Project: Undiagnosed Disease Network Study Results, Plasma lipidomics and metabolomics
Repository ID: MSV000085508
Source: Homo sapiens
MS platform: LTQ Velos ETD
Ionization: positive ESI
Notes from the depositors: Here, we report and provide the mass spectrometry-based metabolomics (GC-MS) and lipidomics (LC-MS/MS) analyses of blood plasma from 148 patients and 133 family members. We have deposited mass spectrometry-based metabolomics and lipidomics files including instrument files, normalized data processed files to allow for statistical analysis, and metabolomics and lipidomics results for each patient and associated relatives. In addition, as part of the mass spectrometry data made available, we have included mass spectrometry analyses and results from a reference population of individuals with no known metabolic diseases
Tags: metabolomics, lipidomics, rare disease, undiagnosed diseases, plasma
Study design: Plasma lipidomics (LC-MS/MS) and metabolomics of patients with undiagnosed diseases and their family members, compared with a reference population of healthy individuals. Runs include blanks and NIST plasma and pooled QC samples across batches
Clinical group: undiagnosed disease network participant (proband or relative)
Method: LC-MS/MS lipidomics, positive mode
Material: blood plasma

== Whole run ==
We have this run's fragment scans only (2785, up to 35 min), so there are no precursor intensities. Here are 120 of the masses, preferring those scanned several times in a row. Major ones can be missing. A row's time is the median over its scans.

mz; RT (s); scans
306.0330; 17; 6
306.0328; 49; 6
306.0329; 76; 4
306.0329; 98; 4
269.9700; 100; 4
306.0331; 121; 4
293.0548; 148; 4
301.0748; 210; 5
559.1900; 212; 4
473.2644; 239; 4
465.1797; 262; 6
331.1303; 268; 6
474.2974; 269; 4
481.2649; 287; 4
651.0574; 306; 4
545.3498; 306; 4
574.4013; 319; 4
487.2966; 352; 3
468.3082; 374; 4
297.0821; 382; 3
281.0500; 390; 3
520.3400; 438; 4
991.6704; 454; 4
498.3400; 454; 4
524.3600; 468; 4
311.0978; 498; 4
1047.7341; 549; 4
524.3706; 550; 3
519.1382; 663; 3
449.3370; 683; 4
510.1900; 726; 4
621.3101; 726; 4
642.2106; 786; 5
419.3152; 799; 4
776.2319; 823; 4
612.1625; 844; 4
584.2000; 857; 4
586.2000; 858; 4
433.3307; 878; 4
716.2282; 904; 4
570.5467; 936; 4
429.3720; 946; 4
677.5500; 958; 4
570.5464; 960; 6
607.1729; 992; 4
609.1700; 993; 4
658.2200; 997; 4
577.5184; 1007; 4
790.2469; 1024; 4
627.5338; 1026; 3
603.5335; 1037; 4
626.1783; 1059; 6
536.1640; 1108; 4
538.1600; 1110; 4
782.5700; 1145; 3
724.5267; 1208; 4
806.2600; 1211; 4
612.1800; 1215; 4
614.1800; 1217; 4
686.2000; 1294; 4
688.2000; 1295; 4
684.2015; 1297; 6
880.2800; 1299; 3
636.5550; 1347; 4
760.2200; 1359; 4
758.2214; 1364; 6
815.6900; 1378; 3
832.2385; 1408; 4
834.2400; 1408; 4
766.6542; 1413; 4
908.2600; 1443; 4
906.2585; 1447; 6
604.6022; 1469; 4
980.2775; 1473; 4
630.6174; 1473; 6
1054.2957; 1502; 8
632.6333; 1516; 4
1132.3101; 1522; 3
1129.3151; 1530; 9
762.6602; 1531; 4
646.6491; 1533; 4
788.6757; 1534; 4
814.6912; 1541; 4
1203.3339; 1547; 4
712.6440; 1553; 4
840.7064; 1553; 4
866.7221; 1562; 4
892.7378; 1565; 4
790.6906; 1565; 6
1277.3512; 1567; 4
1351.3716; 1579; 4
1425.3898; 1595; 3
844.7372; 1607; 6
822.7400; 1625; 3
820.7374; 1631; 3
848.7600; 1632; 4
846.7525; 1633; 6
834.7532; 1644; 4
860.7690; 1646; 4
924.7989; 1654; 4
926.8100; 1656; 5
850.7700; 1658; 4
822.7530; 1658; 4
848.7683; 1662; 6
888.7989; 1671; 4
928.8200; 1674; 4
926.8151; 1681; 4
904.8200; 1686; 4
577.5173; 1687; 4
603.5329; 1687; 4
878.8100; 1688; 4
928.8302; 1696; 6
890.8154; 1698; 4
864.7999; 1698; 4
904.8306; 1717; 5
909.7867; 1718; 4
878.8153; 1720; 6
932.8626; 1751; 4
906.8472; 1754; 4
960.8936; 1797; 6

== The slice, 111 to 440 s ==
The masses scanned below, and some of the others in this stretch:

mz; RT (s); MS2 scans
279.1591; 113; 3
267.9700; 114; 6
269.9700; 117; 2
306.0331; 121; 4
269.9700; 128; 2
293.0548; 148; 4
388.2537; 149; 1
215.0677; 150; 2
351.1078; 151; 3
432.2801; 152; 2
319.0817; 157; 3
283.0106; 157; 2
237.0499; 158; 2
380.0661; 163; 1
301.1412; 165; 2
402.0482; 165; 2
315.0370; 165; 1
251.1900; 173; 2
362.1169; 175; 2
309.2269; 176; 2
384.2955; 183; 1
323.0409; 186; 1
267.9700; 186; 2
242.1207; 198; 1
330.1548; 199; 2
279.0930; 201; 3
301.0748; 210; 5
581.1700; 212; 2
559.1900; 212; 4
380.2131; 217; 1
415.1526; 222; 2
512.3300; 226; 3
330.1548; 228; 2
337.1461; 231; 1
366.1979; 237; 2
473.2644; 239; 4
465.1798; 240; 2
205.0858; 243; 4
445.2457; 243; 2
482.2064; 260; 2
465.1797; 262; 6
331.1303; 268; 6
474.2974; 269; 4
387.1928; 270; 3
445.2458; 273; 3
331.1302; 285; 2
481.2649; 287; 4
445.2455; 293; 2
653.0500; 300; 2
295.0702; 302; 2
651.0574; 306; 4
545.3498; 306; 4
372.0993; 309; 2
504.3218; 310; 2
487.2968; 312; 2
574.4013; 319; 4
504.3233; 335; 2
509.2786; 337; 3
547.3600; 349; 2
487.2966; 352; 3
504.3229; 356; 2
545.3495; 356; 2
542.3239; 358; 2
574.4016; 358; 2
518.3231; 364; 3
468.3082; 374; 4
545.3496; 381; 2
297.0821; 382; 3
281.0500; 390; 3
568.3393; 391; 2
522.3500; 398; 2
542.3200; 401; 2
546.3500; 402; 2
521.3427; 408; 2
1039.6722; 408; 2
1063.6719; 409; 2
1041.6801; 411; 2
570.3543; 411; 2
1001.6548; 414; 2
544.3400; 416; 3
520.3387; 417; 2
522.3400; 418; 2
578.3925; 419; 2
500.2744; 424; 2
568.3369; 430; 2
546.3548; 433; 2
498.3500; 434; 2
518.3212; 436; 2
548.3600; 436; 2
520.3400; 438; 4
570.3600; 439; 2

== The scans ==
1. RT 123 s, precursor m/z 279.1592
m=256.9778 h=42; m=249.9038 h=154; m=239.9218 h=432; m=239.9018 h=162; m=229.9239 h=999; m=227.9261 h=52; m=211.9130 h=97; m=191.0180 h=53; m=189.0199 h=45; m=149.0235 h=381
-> Ion formula probably C16H23O4+. Much of the strong signal is not assigned to this ion.

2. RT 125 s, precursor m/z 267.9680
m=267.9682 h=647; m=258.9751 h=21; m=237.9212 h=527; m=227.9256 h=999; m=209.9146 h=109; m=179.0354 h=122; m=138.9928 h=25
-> Likely inorganic or metal-containing ion. Estimated probability 0.80.

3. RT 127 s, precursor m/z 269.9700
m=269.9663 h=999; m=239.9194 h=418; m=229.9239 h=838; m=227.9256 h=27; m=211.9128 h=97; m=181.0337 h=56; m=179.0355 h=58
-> Likely inorganic or metal-containing ion. Estimated probability 0.80.

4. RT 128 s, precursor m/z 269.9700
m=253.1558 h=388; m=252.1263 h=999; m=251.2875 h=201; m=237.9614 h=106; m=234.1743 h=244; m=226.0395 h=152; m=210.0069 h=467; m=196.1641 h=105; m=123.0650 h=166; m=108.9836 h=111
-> Likely inorganic or metal-containing ion. This scan alone may not settle the call. Estimated probability 0.78.

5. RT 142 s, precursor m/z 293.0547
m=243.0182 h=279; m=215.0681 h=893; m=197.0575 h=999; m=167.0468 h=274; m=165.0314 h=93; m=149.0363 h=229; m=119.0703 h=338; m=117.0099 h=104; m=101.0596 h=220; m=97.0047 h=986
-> Likely inorganic or metal-containing ion. This scan alone may not settle the call. Estimated probability 0.78.

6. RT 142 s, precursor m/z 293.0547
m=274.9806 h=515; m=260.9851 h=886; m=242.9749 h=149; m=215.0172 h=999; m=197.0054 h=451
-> Likely inorganic or metal-containing ion. This scan alone may not settle the call. Estimated probability 0.78.

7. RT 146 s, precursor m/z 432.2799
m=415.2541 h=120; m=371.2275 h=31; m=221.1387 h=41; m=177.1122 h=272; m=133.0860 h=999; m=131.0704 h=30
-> Best structure, with high confidence: Nonaethylene glycol, OCCOCCOCCOCCOCCOCCOCCOCCOCCO (C18H38O10, [M+NH4]+). Estimated probability 0.92. Likely class: Organooxygen compounds.
Ranked candidates for C18H38O10 [M+NH4]+: 0.92 Nonaethylene glycol, OCCOCCOCCOCCOCCOCCOCCOCCOCCO; 0.08 something else
Peak assignments: 415.2541 C18H39O10+ loss of NH3; 221.1387 C10H21O5+ (piece *CCOCCOCCOCCOCCO); 177.1122 C8H17O4+ (piece *CCOCCOCCOCCO); 133.0860 C6H13O3+ (piece *CCOCCOCCO)

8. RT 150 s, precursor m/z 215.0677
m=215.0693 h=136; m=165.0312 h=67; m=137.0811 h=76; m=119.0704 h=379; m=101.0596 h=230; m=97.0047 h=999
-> Ion formula probably C6H16O6P+. Estimated probability 0.68. Likely class: Organic phosphonic acids and derivatives.
Peak assignments: 215.0693 C6H16O6P+ precursor; 165.0312 C5H10O4P+; 119.0704 C5H11O3+ loss of CH5O3P; 101.0596 C5H9O2+; 97.0047 CH6O3P+ loss of C5H10O3

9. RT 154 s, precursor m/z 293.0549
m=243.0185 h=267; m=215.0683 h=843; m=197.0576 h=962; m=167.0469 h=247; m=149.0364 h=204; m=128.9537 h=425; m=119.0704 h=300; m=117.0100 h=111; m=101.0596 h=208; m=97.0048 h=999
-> Likely inorganic or metal-containing ion. This scan alone may not settle the call. Estimated probability 0.78.

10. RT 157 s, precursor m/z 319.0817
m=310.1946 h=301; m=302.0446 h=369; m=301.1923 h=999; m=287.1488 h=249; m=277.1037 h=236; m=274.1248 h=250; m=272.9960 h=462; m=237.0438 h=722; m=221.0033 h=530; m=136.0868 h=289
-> Low-mass fragments fit 136.0868 C7H10N3+.

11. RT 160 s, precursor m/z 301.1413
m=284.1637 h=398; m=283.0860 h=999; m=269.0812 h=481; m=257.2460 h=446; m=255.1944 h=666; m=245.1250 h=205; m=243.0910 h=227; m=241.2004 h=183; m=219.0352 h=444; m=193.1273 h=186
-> Ion formula probably C16H22NaO4+. This ion alone may not settle the call. Much of the strong signal is not assigned to this ion.

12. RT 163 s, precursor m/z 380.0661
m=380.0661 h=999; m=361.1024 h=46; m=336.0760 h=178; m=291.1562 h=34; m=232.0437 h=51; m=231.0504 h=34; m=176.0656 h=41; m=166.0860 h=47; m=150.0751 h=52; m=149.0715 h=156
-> Neutral losses: CO2 to 336.0760.

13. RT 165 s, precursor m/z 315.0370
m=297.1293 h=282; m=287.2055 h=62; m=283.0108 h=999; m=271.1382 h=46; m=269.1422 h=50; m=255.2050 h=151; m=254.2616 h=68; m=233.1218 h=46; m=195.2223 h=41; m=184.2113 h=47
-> Likely inorganic or metal-containing ion. This scan alone may not settle the call. Estimated probability 0.78.

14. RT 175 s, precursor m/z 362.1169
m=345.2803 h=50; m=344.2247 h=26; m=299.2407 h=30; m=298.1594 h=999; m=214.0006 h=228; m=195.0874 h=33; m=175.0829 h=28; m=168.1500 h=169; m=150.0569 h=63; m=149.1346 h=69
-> Ion formula C17H20N3O4S+; adduct and structure open. This scan alone may not settle the call. Much of the strong signal is not assigned to this ion.

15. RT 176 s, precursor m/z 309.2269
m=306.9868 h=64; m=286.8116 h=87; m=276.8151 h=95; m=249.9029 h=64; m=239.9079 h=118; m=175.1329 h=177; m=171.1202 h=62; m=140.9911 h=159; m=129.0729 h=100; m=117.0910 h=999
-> Likely formula C15H32O6 ([M+H]+, ion C15H33O6+). Estimated probability 0.87.
Ranked candidates for C15H32O6 [M+H]+: 0.08 PPG (5), CC(O)COC(C)COC(C)COC(C)COC(C)CO; 0.07 OCCCOCCCOCCCOCCCOCCCO; 0.85 something else
Peak assignments: 175.1329 C9H19O3+ loss of C6H14O3; 117.0910 C6H13O2+ loss of C9H20O4

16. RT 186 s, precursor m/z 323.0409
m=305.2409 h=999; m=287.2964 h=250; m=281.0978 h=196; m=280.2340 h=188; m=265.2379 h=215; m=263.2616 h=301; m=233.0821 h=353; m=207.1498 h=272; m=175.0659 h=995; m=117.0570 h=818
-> Unassigned.

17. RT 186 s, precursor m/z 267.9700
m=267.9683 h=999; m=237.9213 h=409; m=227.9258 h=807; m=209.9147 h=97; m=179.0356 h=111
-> Likely inorganic or metal-containing ion. Estimated probability 0.80.

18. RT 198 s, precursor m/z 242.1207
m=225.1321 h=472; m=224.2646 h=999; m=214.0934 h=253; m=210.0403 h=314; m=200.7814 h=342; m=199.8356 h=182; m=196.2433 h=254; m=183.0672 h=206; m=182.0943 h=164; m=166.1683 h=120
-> Ion formula probably C12H20NO2S+. This scan alone may not settle the call. Much of the strong signal is not assigned to this ion.

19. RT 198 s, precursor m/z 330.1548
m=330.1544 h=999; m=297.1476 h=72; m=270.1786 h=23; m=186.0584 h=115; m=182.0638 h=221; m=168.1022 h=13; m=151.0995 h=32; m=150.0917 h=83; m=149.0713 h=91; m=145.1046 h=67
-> Neutral losses: C6H12O6 to 150.0917. Low-mass fragments fit 150.0917 C9H12NO+.

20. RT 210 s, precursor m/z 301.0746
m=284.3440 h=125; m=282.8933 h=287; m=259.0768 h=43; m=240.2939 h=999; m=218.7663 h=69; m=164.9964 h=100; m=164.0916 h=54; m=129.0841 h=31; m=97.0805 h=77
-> Ion formula probably C16H14ClN2O2+. This scan alone may not settle the call.

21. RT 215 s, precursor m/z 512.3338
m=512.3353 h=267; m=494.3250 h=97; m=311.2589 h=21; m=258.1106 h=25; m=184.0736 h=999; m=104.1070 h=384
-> Tentatively the lipid LPC 16:0;O (C24H50NO8P, [M+H]+). Estimated probability 0.99.
Peak assignments: 512.3353 C24H51NO8P+ precursor; 494.3250 C24H49NO7P+ loss of H2O; 184.0736 C5H15NO4P+; 104.1070 C5H14NO+

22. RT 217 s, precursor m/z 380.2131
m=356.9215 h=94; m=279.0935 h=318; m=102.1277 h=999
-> Low-mass fragments fit 102.1277 C6H16N+. Tentative formulas, best first: C25H31ClN+ 0.36.

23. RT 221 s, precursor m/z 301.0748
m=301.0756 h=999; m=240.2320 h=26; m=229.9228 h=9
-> Ion formula probably C14H13N4O2S+.

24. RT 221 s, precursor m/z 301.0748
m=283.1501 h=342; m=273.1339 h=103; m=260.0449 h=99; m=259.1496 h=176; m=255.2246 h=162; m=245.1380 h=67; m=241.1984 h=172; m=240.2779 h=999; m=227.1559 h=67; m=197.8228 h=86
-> Ion formula probably C14H13N4O2S+. This scan alone may not settle the call. Much of the strong signal is not assigned to this ion.

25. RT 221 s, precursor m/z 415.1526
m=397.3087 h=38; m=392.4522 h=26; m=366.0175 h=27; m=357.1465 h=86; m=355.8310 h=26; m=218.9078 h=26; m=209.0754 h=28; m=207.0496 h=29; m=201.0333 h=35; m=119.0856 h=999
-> Low-mass fragments fit 119.0856 C9H11+. Tentative formulas, best first: C18H27N2O7S+ 0.15.

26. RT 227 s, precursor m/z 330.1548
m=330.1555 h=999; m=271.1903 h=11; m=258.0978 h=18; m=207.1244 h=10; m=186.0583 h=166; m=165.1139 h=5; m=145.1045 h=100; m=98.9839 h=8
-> Tentative formulas, best first: C16H28NO2S2+ 0.17.

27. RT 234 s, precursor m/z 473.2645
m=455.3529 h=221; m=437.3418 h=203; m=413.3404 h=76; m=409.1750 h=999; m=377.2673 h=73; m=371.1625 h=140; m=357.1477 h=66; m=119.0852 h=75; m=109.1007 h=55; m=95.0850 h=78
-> Low-mass fragments fit 119.0852 C9H11+, 109.1007 C8H13+, 95.0850 C7H11+.

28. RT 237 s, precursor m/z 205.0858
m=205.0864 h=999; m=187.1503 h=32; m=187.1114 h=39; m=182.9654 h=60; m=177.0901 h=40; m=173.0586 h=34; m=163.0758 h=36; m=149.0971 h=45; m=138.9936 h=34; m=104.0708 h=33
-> Ion formula probably C12H13O3+. This scan alone may not settle the call.

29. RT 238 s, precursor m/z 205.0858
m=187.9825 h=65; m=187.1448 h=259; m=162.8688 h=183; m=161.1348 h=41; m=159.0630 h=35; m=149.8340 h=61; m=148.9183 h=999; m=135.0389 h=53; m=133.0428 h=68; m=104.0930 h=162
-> Ion formula probably C12H13O3+. This scan alone may not settle the call. Much of the strong signal is not assigned to this ion.

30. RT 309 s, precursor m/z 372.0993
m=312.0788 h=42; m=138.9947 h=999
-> Ion formula C20H19ClNO4+; adduct and structure open. Estimated probability 0.93. Likely class: Indoles and derivatives.
Peak assignments: 312.0788 C18H15ClNO2+ loss of C2H4O2; 138.9947 C7H4ClO+

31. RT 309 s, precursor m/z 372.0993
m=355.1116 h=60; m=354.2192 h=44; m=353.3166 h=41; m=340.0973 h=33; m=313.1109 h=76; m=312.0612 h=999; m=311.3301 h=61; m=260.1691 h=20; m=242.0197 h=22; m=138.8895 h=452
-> Ion formula C20H19ClNO4+; adduct and structure open. This scan alone may not settle the call. Much of the strong signal is not assigned to this ion.

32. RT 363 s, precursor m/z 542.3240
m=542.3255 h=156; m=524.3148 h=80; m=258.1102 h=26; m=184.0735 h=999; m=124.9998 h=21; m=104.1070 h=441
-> lysophosphatidylcholine; LPC 20:5; C28H48NO7P; [M+H]+.
Peak assignments: 542.3255 C28H49NO7P+ precursor; 524.3148 C28H47NO6P+ loss of H2O; 184.0735 C5H15NO4P+; 104.1070 C5H14NO+

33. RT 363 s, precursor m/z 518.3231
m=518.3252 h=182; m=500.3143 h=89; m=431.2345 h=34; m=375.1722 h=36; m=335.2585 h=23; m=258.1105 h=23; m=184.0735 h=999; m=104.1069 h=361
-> LPC 18:3, C26H48NO7P, [M+H]+; lysophosphatidylcholine by its class-specific fragments.
Peak assignments: 518.3252 C26H49NO7P+ precursor; 500.3143 C26H47NO6P+ loss of H2O; 184.0735 C5H15NO4P+; 104.1069 C5H14NO+

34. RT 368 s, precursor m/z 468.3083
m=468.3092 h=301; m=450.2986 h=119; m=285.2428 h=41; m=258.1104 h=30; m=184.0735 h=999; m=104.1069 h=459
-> Lipid: LPC 14:0 (C22H46NO7P, [M+H]+).
Peak assignments: 468.3092 C22H47NO7P+ precursor; 450.2986 C22H45NO6P+ loss of H2O; 285.2428 C17H33O3+ loss of C5H14NO4P; 184.0735 C5H15NO4P+; 104.1069 C5H14NO+

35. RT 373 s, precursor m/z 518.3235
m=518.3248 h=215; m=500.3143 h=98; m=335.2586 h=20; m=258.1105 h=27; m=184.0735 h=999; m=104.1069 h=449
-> Lipid: LPC 18:3 (C26H48NO7P, [M+H]+).
Peak assignments: 518.3248 C26H49NO7P+ precursor; 500.3143 C26H47NO6P+ loss of H2O; 184.0735 C5H15NO4P+; 104.1069 C5H14NO+

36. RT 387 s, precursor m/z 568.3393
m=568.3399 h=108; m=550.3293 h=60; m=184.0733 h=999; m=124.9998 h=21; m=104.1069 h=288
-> LPC 22:6, C30H50NO7P, [M+H]+; lysophosphatidylcholine by its class-specific fragments.
Peak assignments: 568.3399 C30H51NO7P+ precursor; 550.3293 C30H49NO6P+ loss of H2O; 184.0733 C5H15NO4P+; 104.1069 C5H14NO+

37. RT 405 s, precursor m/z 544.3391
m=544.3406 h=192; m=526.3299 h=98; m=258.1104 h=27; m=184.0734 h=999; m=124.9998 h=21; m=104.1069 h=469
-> Fragments are those of a lysophosphatidylcholine. Mass fits LPC 20:4, C28H50NO7P, as [M+H]+.
Peak assignments: 544.3406 C28H51NO7P+ precursor; 526.3299 C28H49NO6P+ loss of H2O; 184.0734 C5H15NO4P+; 104.1069 C5H14NO+

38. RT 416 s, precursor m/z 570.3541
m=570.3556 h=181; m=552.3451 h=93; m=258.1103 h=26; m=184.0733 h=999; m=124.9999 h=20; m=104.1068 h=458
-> [M+H]+ of LPC 22:5, C30H52NO7P (rule-based lipid annotation).
Peak assignments: 570.3556 C30H53NO7P+ precursor; 552.3451 C30H51NO6P+ loss of H2O; 184.0733 C5H15NO4P+; 104.1068 C5H14NO+

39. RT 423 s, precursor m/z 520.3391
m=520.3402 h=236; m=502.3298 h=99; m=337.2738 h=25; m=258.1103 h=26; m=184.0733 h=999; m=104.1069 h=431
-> [M+H]+ of LPC 18:2, C26H50NO7P (rule-based lipid annotation).
Peak assignments: 520.3402 C26H51NO7P+ precursor; 502.3298 C26H49NO6P+ loss of H2O; 184.0733 C5H15NO4P+; 104.1069 C5H14NO+

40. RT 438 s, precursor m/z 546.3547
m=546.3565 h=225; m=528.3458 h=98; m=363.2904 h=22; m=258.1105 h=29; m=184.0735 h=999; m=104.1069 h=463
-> lysophosphatidylcholine; LPC 20:3; C28H52NO7P; [M+H]+.
Peak assignments: 546.3565 C28H53NO7P+ precursor; 528.3458 C28H51NO6P+ loss of H2O; 184.0735 C5H15NO4P+; 104.1069 C5H14NO+

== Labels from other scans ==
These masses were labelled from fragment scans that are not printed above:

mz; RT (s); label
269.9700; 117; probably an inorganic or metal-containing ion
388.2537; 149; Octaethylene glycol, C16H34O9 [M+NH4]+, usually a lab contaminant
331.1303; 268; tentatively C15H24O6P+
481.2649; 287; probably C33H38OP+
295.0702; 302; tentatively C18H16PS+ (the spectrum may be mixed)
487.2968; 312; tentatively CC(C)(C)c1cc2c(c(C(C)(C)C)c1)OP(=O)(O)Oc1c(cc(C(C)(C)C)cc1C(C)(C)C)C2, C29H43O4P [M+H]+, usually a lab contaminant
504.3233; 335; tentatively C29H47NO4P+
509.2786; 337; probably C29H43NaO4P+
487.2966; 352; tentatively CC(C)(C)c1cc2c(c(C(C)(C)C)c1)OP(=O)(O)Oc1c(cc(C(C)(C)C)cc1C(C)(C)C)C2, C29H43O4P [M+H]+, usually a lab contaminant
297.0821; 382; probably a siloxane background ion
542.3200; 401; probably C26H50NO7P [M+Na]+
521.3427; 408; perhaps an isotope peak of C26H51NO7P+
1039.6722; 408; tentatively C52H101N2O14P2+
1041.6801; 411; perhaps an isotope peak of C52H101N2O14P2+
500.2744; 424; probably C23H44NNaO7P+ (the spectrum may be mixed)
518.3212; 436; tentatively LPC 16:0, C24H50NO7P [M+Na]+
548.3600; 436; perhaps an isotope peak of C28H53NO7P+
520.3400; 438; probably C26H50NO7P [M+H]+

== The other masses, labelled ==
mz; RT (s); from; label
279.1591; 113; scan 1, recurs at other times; tentatively C16H23O4+ (the spectrum may be mixed) (perhaps background, or a peak's tail)
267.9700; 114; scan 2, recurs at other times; probably an inorganic or metal-containing ion (perhaps background, or a peak's tail)
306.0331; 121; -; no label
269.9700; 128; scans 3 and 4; probably an inorganic or metal-containing ion
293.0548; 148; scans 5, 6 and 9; probably an inorganic or metal-containing ion
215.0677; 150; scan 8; tentatively C6H16O6P+
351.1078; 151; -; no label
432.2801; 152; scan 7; Nonaethylene glycol, C18H38O10 [M+NH4]+, usually a lab contaminant
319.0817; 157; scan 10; no label
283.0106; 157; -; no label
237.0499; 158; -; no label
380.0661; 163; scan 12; no label
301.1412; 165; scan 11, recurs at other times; tentatively C16H22NaO4+ (the spectrum may be mixed) (perhaps background, or a peak's tail)
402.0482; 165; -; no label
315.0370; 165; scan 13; probably an inorganic or metal-containing ion
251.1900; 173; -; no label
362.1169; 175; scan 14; probably C17H20N3O4S+ (the spectrum may be mixed)
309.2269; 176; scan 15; probably C15H32O6 [M+H]+
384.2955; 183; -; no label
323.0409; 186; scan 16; no label
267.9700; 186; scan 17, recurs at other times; probably an inorganic or metal-containing ion (perhaps background, or a peak's tail)
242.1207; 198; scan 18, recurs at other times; tentatively C12H20NO2S+ (the spectrum may be mixed) (perhaps background, or a peak's tail)
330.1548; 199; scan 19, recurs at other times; no label (perhaps background, or a peak's tail)
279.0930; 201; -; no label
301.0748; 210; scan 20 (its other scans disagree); tentatively C16H14ClN2O2+
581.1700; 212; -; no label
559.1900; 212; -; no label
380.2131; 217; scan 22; no label
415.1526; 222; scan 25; no label
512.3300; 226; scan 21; tentatively LPC 16:0;O, C24H50NO8P [M+H]+
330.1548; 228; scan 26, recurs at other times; no label (perhaps background, or a peak's tail)
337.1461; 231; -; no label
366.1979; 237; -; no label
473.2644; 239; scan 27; no label
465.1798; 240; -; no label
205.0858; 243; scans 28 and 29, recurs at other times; tentatively C12H13O3+ (perhaps background, or a peak's tail)
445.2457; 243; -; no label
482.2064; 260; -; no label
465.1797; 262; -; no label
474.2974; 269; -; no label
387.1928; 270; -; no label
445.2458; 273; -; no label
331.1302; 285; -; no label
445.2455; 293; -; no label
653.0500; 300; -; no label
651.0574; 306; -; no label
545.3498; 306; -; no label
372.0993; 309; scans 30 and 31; C20H19ClNO4+
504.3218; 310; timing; probably [M+NH4]+ of the molecule that gives 487.2968 (C29H43O4P), usually a lab contaminant
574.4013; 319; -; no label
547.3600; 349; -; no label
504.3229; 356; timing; probably [M+NH4]+ of the molecule that gives 487.2966 (C29H43O4P), usually a lab contaminant
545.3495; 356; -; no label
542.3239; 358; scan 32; LPC 20:5, C28H48NO7P [M+H]+
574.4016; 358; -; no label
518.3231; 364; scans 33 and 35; LPC 18:3, C26H48NO7P [M+H]+
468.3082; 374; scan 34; LPC 14:0, C22H46NO7P [M+H]+
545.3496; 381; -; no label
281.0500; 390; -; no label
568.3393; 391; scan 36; LPC 22:6, C30H50NO7P [M+H]+
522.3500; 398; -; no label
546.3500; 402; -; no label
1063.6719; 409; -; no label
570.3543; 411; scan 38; LPC 22:5, C30H52NO7P [M+H]+
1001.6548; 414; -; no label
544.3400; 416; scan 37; LPC 20:4, C28H50NO7P [M+H]+
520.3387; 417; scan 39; LPC 18:2, C26H50NO7P [M+H]+
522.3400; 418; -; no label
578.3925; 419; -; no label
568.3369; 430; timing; probably [M+Na]+ of the molecule that gives 546.3548 (LPC 20:3)
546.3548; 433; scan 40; LPC 20:3, C28H52NO7P [M+H]+
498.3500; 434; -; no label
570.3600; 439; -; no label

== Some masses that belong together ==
- At 312 s, 2 masses probably come from one molecule, tentatively CC(C)(C)c1cc2c(c(C(C)(C)C)c1)OP(=O)(O)Oc1c(cc(C(C)(C)C)cc1C(C)(C)C)C2 (C29H43O4P), usually a lab contaminant: 487.2968 [M+H]+ and 504.3218 [M+NH4]+.
- At 352 s, 2 masses probably come from one molecule, tentatively CC(C)(C)c1cc2c(c(C(C)(C)C)c1)OP(=O)(O)Oc1c(cc(C(C)(C)C)cc1C(C)(C)C)C2 (C29H43O4P), usually a lab contaminant: 487.2966 [M+H]+ and 504.3229 [M+NH4]+.
- At 433 s, 2 masses probably come from one molecule, LPC 20:3 (C28H52NO7P): 546.3548 [M+H]+ and 568.3369 [M+Na]+.